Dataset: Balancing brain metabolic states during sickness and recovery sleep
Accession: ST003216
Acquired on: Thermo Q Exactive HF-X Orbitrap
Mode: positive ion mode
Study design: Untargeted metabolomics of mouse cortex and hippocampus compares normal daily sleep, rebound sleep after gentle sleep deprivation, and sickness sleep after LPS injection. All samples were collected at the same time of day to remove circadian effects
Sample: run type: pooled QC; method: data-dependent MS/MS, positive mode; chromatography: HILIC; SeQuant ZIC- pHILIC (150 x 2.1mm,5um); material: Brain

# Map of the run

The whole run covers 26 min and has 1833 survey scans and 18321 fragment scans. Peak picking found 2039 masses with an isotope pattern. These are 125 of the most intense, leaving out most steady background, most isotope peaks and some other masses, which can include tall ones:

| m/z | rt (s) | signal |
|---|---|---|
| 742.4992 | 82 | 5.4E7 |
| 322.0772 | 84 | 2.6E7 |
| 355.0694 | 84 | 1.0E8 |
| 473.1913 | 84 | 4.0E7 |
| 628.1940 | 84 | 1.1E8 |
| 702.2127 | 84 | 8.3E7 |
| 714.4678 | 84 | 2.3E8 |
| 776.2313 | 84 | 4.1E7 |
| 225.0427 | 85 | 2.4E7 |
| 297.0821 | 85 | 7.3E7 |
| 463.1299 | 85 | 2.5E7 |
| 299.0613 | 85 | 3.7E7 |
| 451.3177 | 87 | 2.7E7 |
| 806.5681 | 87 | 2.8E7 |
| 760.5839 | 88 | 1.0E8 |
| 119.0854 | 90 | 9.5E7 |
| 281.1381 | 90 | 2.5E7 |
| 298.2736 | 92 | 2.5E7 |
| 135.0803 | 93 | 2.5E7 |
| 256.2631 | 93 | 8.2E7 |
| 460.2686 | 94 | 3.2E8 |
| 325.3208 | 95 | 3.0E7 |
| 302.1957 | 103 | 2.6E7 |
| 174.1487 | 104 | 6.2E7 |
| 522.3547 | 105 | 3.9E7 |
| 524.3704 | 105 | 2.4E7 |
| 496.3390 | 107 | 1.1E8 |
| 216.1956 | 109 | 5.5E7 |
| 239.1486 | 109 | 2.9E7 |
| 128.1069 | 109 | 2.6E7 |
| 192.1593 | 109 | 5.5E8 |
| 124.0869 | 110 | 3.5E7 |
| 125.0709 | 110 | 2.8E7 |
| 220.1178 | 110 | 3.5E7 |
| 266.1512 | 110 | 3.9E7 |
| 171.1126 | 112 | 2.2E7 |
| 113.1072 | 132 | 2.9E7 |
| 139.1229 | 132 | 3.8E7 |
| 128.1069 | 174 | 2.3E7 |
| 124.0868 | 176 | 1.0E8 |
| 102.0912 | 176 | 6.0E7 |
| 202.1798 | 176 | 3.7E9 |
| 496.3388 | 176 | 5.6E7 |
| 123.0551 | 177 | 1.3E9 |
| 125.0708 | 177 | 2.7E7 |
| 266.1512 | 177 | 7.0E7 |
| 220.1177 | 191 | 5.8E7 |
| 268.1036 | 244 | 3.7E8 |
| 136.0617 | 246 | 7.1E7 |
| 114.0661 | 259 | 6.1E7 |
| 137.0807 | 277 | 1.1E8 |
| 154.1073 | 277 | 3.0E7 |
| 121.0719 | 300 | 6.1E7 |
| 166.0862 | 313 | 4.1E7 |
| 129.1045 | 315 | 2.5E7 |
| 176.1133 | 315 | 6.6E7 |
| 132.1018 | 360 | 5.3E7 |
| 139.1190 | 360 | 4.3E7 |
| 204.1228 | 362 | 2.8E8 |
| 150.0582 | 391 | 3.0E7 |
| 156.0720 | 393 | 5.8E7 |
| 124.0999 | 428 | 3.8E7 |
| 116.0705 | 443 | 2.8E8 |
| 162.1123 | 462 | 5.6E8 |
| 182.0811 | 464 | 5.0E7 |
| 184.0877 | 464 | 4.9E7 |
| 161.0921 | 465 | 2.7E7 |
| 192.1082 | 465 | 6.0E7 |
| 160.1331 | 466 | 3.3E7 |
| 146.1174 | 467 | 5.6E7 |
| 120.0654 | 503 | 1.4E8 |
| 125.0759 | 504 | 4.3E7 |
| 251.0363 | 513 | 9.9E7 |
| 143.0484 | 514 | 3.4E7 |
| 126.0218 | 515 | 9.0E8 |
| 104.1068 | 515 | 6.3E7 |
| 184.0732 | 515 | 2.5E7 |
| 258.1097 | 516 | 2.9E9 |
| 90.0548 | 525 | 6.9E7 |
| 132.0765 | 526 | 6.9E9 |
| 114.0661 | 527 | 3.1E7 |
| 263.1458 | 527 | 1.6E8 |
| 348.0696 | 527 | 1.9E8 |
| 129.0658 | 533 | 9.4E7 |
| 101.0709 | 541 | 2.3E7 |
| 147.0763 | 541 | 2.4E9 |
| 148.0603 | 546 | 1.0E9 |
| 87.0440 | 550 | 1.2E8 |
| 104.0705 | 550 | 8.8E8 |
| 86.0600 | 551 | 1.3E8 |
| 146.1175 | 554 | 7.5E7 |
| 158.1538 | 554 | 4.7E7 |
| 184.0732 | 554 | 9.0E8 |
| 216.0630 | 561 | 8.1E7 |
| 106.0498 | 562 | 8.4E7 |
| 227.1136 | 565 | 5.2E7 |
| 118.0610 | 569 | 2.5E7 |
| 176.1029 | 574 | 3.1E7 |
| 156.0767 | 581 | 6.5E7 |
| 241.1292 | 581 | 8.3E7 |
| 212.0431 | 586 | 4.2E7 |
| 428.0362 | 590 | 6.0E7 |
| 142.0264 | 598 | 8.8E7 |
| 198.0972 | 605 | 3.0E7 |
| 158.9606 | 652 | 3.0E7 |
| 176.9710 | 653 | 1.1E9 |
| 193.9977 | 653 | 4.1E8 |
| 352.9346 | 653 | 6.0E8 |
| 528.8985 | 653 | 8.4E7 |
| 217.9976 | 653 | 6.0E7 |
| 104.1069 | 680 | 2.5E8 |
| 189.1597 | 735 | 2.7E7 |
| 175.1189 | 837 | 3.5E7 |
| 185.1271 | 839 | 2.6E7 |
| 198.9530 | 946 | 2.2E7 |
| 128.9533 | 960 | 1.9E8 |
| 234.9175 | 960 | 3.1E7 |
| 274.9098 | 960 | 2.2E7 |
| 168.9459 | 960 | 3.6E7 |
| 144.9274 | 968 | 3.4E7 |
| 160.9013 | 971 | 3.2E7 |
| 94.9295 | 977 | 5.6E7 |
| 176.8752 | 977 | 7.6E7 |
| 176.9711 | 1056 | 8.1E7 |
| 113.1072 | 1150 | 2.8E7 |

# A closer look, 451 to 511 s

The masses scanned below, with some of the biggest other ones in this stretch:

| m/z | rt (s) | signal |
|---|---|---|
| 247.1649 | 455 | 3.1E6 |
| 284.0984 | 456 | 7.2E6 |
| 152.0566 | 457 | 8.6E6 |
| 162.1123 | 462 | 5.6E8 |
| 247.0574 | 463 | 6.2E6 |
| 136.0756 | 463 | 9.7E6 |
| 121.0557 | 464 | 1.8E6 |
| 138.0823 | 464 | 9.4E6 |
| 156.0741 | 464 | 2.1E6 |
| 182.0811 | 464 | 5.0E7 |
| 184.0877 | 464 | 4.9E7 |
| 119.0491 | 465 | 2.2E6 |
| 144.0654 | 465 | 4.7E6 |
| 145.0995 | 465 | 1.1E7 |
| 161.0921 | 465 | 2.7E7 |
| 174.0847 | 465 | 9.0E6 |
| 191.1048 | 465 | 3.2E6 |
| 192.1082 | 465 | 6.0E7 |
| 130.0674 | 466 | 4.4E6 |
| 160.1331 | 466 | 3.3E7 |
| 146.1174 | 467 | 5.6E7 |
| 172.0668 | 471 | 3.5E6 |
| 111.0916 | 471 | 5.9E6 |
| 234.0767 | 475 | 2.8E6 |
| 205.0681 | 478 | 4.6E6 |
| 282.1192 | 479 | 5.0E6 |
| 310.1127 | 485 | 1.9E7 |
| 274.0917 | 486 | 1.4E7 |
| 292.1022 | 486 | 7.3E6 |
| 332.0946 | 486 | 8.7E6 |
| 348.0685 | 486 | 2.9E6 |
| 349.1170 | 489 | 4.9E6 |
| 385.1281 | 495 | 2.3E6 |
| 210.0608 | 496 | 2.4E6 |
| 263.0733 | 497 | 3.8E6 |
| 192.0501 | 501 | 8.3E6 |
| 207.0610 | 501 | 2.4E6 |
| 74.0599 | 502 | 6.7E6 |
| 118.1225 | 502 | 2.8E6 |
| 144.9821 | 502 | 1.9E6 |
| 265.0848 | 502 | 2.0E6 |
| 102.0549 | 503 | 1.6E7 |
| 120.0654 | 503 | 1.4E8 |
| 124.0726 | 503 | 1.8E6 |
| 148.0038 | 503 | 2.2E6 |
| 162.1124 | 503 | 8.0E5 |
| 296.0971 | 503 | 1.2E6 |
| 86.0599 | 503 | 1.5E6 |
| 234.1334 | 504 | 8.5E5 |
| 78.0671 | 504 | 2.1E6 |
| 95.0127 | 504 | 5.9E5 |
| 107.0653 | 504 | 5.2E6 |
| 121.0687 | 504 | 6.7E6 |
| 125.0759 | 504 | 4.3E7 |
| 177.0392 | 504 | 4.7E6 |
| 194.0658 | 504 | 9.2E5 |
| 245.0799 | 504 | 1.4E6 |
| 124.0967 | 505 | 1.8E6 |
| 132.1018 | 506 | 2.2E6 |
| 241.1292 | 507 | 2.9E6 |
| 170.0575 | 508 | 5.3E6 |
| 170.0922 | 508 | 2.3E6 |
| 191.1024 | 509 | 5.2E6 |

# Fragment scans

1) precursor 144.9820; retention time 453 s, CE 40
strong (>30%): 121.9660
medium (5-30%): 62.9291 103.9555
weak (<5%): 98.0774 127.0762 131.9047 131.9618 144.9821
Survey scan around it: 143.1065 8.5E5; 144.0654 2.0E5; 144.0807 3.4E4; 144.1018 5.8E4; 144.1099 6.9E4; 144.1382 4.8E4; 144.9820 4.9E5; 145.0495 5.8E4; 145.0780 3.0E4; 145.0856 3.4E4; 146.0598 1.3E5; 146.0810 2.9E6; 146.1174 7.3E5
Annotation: Reads as inorganic or metal-containing ion. Estimated probability 0.80.

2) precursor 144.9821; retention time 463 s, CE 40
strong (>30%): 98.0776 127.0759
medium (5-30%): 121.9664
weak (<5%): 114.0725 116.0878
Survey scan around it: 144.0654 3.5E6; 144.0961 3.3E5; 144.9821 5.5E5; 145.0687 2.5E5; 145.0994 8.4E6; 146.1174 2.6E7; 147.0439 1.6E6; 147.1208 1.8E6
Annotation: Reads as inorganic or metal-containing ion. This scan alone may not settle the call. Estimated probability 0.75. The spectrum may be mixed.

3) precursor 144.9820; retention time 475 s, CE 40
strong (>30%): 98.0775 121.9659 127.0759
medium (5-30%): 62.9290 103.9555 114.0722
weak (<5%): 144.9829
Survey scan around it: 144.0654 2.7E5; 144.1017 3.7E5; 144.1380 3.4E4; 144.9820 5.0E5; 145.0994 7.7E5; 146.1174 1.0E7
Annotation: Reads as inorganic or metal-containing ion. This scan alone may not settle the call. Estimated probability 0.78. The spectrum may be mixed.

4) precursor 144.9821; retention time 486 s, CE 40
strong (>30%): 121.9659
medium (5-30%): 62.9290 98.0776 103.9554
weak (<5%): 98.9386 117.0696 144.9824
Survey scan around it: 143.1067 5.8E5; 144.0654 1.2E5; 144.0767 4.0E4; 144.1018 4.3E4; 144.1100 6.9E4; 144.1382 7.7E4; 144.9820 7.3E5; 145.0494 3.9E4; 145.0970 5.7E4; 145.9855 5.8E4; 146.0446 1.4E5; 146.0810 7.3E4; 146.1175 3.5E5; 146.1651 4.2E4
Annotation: Reads as inorganic or metal-containing ion. Estimated probability 0.80.

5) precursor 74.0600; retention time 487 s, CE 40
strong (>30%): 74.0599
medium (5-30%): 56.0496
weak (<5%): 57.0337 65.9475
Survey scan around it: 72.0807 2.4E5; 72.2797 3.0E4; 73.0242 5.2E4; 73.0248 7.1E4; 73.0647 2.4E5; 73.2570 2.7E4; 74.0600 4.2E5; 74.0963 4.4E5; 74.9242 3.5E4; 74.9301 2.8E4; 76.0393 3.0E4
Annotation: C3H8NO+; most likely C3H7NO as [M+H]+. No structure assigned. This scan alone may not settle the call. Estimated probability 0.85. The spectrum may be mixed.
Candidates for C3H7NO [M+H]+, with the chance of each: Aminoacetone, CC(=O)CN: 46%; something else: 54%
Peaks: m/z 56.0496 C3H6N+ (H2O lost); m/z 57.0337 C3H5O+ (NH3 lost); m/z 74.0599 C3H8NO+ precursor

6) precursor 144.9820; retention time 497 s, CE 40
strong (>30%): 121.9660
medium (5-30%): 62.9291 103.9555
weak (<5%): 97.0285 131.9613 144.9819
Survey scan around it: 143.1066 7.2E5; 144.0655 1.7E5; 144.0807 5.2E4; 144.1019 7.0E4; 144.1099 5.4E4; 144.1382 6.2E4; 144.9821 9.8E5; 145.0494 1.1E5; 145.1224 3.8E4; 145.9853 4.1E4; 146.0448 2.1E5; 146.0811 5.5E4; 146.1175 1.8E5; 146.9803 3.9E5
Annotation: Reads as inorganic or metal-containing ion. Estimated probability 0.80.

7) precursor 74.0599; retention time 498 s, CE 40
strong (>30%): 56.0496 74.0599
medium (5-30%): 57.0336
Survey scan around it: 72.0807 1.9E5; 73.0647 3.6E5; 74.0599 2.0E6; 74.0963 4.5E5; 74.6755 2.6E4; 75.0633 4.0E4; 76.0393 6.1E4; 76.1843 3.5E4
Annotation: C3H8NO+; most likely C3H7NO as [M+H]+. No structure assigned. Estimated probability 0.71.
Candidates for C3H7NO [M+H]+, with the chance of each: Propanamide, CCC(N)=O: 18%; 2-aminoprop-2-en-1-ol, C=C(N)CO: 11%; Aminoacetone, CC(=O)CN: 9%; N-Methylacetamide, CNC(C)=O: 9%; 3-aminoprop-2-en-1-ol, NC=CCO: 6%; something else: 47%
Peaks: m/z 56.0496 C3H6N+ (H2O lost); m/z 57.0336 C3H5O+ (NH3 lost); m/z 74.0599 C3H8NO+ precursor

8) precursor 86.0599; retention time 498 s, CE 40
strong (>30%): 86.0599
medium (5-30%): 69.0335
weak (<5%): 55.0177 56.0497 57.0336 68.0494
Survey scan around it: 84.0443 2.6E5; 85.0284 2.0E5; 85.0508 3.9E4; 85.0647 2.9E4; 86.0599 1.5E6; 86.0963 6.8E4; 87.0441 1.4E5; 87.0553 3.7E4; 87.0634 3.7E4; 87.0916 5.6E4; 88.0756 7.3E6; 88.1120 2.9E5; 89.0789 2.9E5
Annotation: The ion is C4H8NO+. Estimated probability 1.00.
Peaks: m/z 55.0177 C3H3O+ (CH5N lost); m/z 56.0497 C3H6N+ (CH2O lost); m/z 57.0336 C3H5O+ (CH3N lost); m/z 68.0494 C4H6N+ (H2O lost); m/z 69.0335 C4H5O+ (NH3 lost); m/z 86.0599 C4H8NO+ precursor

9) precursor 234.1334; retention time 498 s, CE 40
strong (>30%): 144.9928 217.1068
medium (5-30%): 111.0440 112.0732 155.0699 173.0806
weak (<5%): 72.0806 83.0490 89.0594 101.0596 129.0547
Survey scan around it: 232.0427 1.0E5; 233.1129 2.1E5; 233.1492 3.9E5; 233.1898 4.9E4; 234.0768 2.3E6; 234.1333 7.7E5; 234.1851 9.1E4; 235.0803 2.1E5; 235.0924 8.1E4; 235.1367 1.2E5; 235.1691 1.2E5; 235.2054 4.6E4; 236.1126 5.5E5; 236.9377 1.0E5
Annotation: The ion is C10H20NO5+. The spectrum may be mixed.

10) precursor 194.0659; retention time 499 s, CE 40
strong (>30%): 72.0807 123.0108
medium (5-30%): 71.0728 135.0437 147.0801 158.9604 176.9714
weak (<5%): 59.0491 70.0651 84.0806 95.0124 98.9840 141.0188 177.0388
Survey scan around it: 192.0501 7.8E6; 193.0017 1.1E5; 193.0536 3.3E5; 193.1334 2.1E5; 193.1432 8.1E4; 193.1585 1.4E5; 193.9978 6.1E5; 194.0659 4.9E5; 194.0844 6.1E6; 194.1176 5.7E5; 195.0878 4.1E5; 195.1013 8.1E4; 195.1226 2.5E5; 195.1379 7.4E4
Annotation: The ion is C6H12NO6+. Another ion of the same compound would help confirm this. Estimated probability 0.97.
Peaks: m/z 59.0491 C3H7O+ (C3H5NO5 lost)

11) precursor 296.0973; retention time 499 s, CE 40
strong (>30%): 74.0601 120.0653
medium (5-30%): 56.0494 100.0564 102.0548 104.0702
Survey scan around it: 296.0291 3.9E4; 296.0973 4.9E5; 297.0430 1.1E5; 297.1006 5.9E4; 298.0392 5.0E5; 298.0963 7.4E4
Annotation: Ion formula probably C10H18NO9+. Estimated probability 0.67.
Peaks: m/z 56.0494 C3H6N+; m/z 74.0601 C3H8NO+; m/z 102.0548 C4H8NO2+ (C6H10O7 lost); m/z 104.0702 C4H10NO2+ (C6H8O7 lost); m/z 120.0653 C4H10NO3+ (C6H8O6 lost)

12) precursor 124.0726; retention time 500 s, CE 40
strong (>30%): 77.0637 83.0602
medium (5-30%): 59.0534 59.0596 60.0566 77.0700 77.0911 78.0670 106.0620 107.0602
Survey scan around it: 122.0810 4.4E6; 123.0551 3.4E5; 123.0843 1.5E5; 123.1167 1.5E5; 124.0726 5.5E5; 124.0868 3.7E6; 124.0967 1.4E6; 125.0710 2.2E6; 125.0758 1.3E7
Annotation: Low-mass fragments fit 83.0602 C4H7N2+. No confident formula. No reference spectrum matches. The spectrum may be mixed.

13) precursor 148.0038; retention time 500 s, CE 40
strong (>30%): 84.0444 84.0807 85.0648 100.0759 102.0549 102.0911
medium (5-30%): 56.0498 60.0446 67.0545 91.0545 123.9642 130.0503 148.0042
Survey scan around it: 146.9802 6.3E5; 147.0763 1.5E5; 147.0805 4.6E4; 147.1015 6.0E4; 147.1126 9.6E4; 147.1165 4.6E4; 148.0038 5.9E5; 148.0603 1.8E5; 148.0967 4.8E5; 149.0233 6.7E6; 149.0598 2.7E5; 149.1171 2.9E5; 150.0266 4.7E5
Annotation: The ion is C2H7NNaO3S+. Another ion of the same compound would help confirm this. Much of the strong signal is not assigned to this ion. The spectrum may be mixed.

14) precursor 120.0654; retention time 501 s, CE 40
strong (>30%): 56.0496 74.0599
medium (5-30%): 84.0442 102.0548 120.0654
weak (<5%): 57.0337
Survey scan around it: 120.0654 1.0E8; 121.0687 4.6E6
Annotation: The ion is C4H10NO3+. Estimated probability 1.00. Class: Carboxylic acids and derivatives.
Peaks: m/z 56.0496 C3H6N+ (CH2O2 + H2O lost); m/z 74.0599 C3H8NO+ (CH2O2 lost); m/z 84.0442 C4H6NO+ (2 H2O lost); m/z 102.0548 C4H8NO2+ (H2O lost); m/z 120.0654 C4H10NO3+ precursor

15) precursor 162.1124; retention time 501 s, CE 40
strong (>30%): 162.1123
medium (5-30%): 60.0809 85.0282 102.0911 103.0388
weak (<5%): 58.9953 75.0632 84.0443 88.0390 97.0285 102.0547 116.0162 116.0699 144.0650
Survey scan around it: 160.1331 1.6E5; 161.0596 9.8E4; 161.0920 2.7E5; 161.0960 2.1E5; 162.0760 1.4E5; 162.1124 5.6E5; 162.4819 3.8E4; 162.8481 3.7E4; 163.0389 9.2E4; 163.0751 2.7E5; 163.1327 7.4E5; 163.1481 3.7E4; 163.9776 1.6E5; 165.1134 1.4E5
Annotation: The ion is C7H16NO3+. Estimated probability 1.00.
Peaks: m/z 60.0809 C3H10N+ (C4H6O3 lost); m/z 84.0443 C4H6NO+; m/z 85.0282 C4H5O2+; m/z 88.0390 C3H6NO2+ (C4H10O lost); m/z 102.0547 C4H8NO2+ (C3H8O lost); m/z 102.0911 C5H12NO+ (C2H4O2 lost); m/z 103.0388 C4H7O3+ (C3H9N lost); m/z 116.0699 C5H10NO2+ (C2H6O lost); m/z 162.1123 C7H16NO3+ precursor

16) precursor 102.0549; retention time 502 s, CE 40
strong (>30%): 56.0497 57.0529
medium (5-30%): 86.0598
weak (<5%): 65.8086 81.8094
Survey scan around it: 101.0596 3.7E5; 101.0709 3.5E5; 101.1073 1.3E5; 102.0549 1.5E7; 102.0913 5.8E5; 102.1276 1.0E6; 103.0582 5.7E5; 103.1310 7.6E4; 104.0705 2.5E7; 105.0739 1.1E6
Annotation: Comes out with scan 14, whose fragments include this mass, so it may be a piece broken off in the ion source. Without that clue: C4H8NO2+; most likely C4H7NO2 as [M+H]+. No structure assigned. Much of the strong signal is not assigned to this ion.

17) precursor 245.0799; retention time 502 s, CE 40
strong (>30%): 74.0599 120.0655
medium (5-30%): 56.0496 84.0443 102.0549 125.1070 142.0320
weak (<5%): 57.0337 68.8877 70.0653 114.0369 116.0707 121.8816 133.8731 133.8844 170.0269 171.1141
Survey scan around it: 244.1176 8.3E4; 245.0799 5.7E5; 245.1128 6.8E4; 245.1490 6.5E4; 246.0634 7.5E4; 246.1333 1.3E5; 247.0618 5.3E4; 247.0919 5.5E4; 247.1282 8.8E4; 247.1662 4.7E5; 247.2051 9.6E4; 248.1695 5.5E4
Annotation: Low-mass fragments fit 125.1070 C7H13N2+, 120.0655 C4H10NO3+, 102.0549 C4H8NO2+, 84.0443 C4H6NO+, 74.0599 C3H8NO+, 56.0496 C3H6N+. No confident formula. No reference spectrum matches.

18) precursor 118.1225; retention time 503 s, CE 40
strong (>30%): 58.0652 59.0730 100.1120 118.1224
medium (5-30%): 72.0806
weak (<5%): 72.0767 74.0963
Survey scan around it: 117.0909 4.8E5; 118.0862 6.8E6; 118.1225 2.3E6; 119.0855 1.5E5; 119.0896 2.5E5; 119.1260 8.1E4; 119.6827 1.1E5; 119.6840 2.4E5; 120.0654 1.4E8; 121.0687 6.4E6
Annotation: [M+H]+ of C6H15NO, probably N,N-Diethylethanolamine, CCN(CC)CCO. Estimated probability 0.85. Class: Organonitrogen compounds. The spectrum may be mixed.
Candidates for C6H15NO [M+H]+, with the chance of each: N,N-Diethylethanolamine, CCN(CC)CCO: 85%; something else: 15%
Peaks: m/z 58.0652 C3H8N+ (C3H8O lost); m/z 72.0806 C4H10N+ (C2H6O lost); m/z 74.0963 C4H12N+ (C2H4O lost); m/z 100.1120 C6H14N+ (H2O lost); m/z 118.1224 C6H16NO+ precursor

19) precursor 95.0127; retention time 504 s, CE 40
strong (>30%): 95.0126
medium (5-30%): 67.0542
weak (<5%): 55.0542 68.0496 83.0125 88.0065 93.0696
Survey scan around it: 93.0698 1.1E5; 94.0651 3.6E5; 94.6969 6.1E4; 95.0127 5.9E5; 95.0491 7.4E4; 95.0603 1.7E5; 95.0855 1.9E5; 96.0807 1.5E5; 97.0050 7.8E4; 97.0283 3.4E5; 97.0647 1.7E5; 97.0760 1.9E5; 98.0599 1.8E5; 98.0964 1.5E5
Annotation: Ion formula probably C5H3O2+. May be an in-source fragment.

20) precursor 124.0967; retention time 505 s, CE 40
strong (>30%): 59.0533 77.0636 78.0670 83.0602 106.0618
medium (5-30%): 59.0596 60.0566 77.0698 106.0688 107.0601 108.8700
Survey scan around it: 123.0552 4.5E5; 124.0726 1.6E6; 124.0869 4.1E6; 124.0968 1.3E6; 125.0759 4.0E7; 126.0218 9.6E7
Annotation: No confident formula. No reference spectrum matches. The spectrum may be mixed.

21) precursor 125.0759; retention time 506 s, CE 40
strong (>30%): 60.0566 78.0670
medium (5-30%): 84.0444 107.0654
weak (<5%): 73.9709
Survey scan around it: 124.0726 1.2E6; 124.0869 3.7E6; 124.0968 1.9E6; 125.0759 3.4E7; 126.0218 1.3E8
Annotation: Precursor loses H2O to 107.0654. No confident formula. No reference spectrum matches.

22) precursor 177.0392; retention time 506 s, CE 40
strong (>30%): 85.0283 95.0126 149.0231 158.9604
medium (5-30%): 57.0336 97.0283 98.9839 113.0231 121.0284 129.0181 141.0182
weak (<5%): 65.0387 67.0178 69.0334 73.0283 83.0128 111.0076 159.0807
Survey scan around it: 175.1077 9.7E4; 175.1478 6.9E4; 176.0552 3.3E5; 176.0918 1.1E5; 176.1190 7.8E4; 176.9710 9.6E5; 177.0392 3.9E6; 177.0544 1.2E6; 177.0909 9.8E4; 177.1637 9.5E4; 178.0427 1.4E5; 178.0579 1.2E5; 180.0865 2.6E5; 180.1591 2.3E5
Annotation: The ion is C6H9O6+.

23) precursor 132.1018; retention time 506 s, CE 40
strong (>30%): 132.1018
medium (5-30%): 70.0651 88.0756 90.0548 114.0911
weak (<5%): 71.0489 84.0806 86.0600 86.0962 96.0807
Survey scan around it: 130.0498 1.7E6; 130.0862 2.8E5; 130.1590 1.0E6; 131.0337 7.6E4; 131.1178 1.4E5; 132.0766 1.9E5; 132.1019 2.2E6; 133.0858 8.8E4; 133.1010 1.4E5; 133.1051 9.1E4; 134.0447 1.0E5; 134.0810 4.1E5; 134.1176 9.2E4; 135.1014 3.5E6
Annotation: Level 3: C6H13NO2 | [M+H]+ | 4-(2-Hydroxyethyl)morpholine or isomer | C1CN(CCO)CCO1.
Peaks: m/z 70.0651 C4H8N+ (C2H6O2 lost); m/z 84.0806 C5H10N+ (CH4O2 lost); m/z 86.0962 C5H12N+ (CH2O2 lost); m/z 88.0756 C4H10NO+ (C2H4O lost); m/z 114.0911 C6H12NO+ (H2O lost); m/z 132.1018 C6H14NO2+ precursor

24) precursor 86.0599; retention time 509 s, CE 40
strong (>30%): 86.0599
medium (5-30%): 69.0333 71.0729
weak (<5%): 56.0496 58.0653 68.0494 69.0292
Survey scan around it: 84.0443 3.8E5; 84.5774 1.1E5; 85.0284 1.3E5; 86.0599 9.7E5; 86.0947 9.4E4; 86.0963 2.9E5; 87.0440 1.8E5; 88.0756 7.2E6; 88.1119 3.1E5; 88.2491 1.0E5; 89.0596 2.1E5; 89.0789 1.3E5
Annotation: The ion is C4H8NO+. May be an in-source fragment. Estimated probability 0.96.
Peaks: m/z 56.0496 C3H6N+ (CH2O lost); m/z 58.0653 C3H8N+ (CO lost); m/z 68.0494 C4H6N+ (H2O lost); m/z 69.0333 C4H5O+ (NH3 lost); m/z 86.0599 C4H8NO+ precursor

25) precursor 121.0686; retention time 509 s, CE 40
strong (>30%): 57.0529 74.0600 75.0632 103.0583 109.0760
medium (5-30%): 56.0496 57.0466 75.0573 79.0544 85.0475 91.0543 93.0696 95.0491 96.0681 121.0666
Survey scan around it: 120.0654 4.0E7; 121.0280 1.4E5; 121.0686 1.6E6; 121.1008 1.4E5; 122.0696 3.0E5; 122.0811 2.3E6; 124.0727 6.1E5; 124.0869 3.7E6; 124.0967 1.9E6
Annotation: The ion is C4H10NO3+. What was isolated is the M+1 isotope of that ion.

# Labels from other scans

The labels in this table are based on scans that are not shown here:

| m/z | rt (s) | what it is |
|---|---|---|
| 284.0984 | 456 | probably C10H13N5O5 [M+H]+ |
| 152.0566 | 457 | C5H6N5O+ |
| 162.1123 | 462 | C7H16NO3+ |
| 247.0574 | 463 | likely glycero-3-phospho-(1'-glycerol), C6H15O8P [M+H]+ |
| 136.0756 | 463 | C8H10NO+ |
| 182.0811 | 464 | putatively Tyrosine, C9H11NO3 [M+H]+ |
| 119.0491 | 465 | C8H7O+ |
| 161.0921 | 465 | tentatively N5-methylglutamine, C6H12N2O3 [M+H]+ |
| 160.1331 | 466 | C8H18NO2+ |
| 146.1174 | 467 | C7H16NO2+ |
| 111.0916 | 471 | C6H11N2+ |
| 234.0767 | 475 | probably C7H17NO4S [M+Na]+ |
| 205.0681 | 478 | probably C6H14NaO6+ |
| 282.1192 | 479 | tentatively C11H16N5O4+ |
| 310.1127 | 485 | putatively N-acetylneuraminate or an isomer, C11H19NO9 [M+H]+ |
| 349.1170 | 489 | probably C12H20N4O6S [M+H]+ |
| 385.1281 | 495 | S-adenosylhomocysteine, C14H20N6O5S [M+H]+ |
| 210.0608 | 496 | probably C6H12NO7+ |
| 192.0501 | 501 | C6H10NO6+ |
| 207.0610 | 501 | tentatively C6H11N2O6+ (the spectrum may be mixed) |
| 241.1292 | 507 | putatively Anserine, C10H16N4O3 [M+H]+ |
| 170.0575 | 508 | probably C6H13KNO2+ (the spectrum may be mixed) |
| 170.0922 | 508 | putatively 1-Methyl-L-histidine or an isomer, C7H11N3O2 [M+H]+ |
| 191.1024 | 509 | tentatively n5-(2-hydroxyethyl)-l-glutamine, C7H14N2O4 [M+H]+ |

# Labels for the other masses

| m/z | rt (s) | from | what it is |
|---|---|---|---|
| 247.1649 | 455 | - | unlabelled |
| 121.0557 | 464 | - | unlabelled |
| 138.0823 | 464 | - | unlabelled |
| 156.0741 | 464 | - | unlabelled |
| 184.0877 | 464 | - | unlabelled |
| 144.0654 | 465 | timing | probably [M+H-NH3]+ of the molecule that gives 161.0921 (tentatively N5-methylglutamine) |
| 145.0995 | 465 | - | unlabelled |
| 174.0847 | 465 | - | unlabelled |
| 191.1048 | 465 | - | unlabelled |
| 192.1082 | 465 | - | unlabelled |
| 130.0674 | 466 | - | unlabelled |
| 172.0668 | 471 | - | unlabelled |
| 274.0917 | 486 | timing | probably [M+H-2H2O]+ of the molecule that gives 310.1127 (putatively N-acetylneuraminate or an isomer) |
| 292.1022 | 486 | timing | probably [M+H-H2O]+ of the molecule that gives 310.1127 (putatively N-acetylneuraminate or an isomer) |
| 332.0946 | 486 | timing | probably [M+Na]+ of the molecule that gives 310.1127 (putatively N-acetylneuraminate or an isomer) |
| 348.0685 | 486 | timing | probably [M+K]+ of the molecule that gives 310.1127 (putatively N-acetylneuraminate or an isomer) |
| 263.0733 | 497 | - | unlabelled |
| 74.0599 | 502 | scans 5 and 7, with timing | C3H8NO+, probably an in-source fragment of the molecule that gives 120.0654 (C4H10NO3+) |
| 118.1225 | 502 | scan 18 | likely N,N-Diethylethanolamine, C6H15NO [M+H]+ (the spectrum may be mixed), usually a lab contaminant |
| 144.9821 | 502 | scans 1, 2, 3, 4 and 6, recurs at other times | probably an inorganic or metal-containing ion (perhaps background, or a peak's tail) |
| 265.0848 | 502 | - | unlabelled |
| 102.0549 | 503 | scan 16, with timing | C4H8NO2+, probably an in-source fragment of the molecule that gives 120.0654 (C4H10NO3+) |
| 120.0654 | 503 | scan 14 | C4H10NO3+ |
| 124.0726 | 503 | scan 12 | unlabelled |
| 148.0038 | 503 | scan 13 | probably C2H7NNaO3S+ (the spectrum may be mixed) |
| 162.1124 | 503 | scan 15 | C7H16NO3+ |
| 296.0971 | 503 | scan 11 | tentatively C10H18NO9+ |
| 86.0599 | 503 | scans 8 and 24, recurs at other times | C4H8NO+ (perhaps background, or a peak's tail) |
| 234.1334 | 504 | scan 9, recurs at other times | probably C10H20NO5+ (the spectrum may be mixed) (perhaps background, or a peak's tail) |
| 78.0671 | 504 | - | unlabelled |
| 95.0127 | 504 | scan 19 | tentatively C5H3O2+ |
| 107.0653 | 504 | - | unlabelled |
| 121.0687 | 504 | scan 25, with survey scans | probably an isotope peak of 120.0654 |
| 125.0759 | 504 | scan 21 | unlabelled |
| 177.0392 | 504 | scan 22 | probably C6H9O6+ |
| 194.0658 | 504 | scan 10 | probably C6H12NO6+ |
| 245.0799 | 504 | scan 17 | unlabelled |
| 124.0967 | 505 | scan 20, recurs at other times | unlabelled (perhaps background, or a peak's tail) |
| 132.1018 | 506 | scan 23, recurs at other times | tentatively 4-(2-Hydroxyethyl)morpholine or an isomer, C6H13NO2 [M+H]+, usually a lab contaminant (perhaps background, or a peak's tail) |

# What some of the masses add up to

- At 465 s, 2 masses probably come from one molecule, tentatively N5-methylglutamine (C6H12N2O3): 161.0921 [M+H]+ and 144.0654 [M+H-NH3]+.
- At 485 s, 5 masses probably come from one molecule, putatively N-acetylneuraminate or an isomer (C11H19NO9): 310.1127 [M+H]+, 332.0946 [M+Na]+, 348.0685 [M+K]+, 292.1022 [M+H-H2O]+ and 274.0917 [M+H-2H2O]+.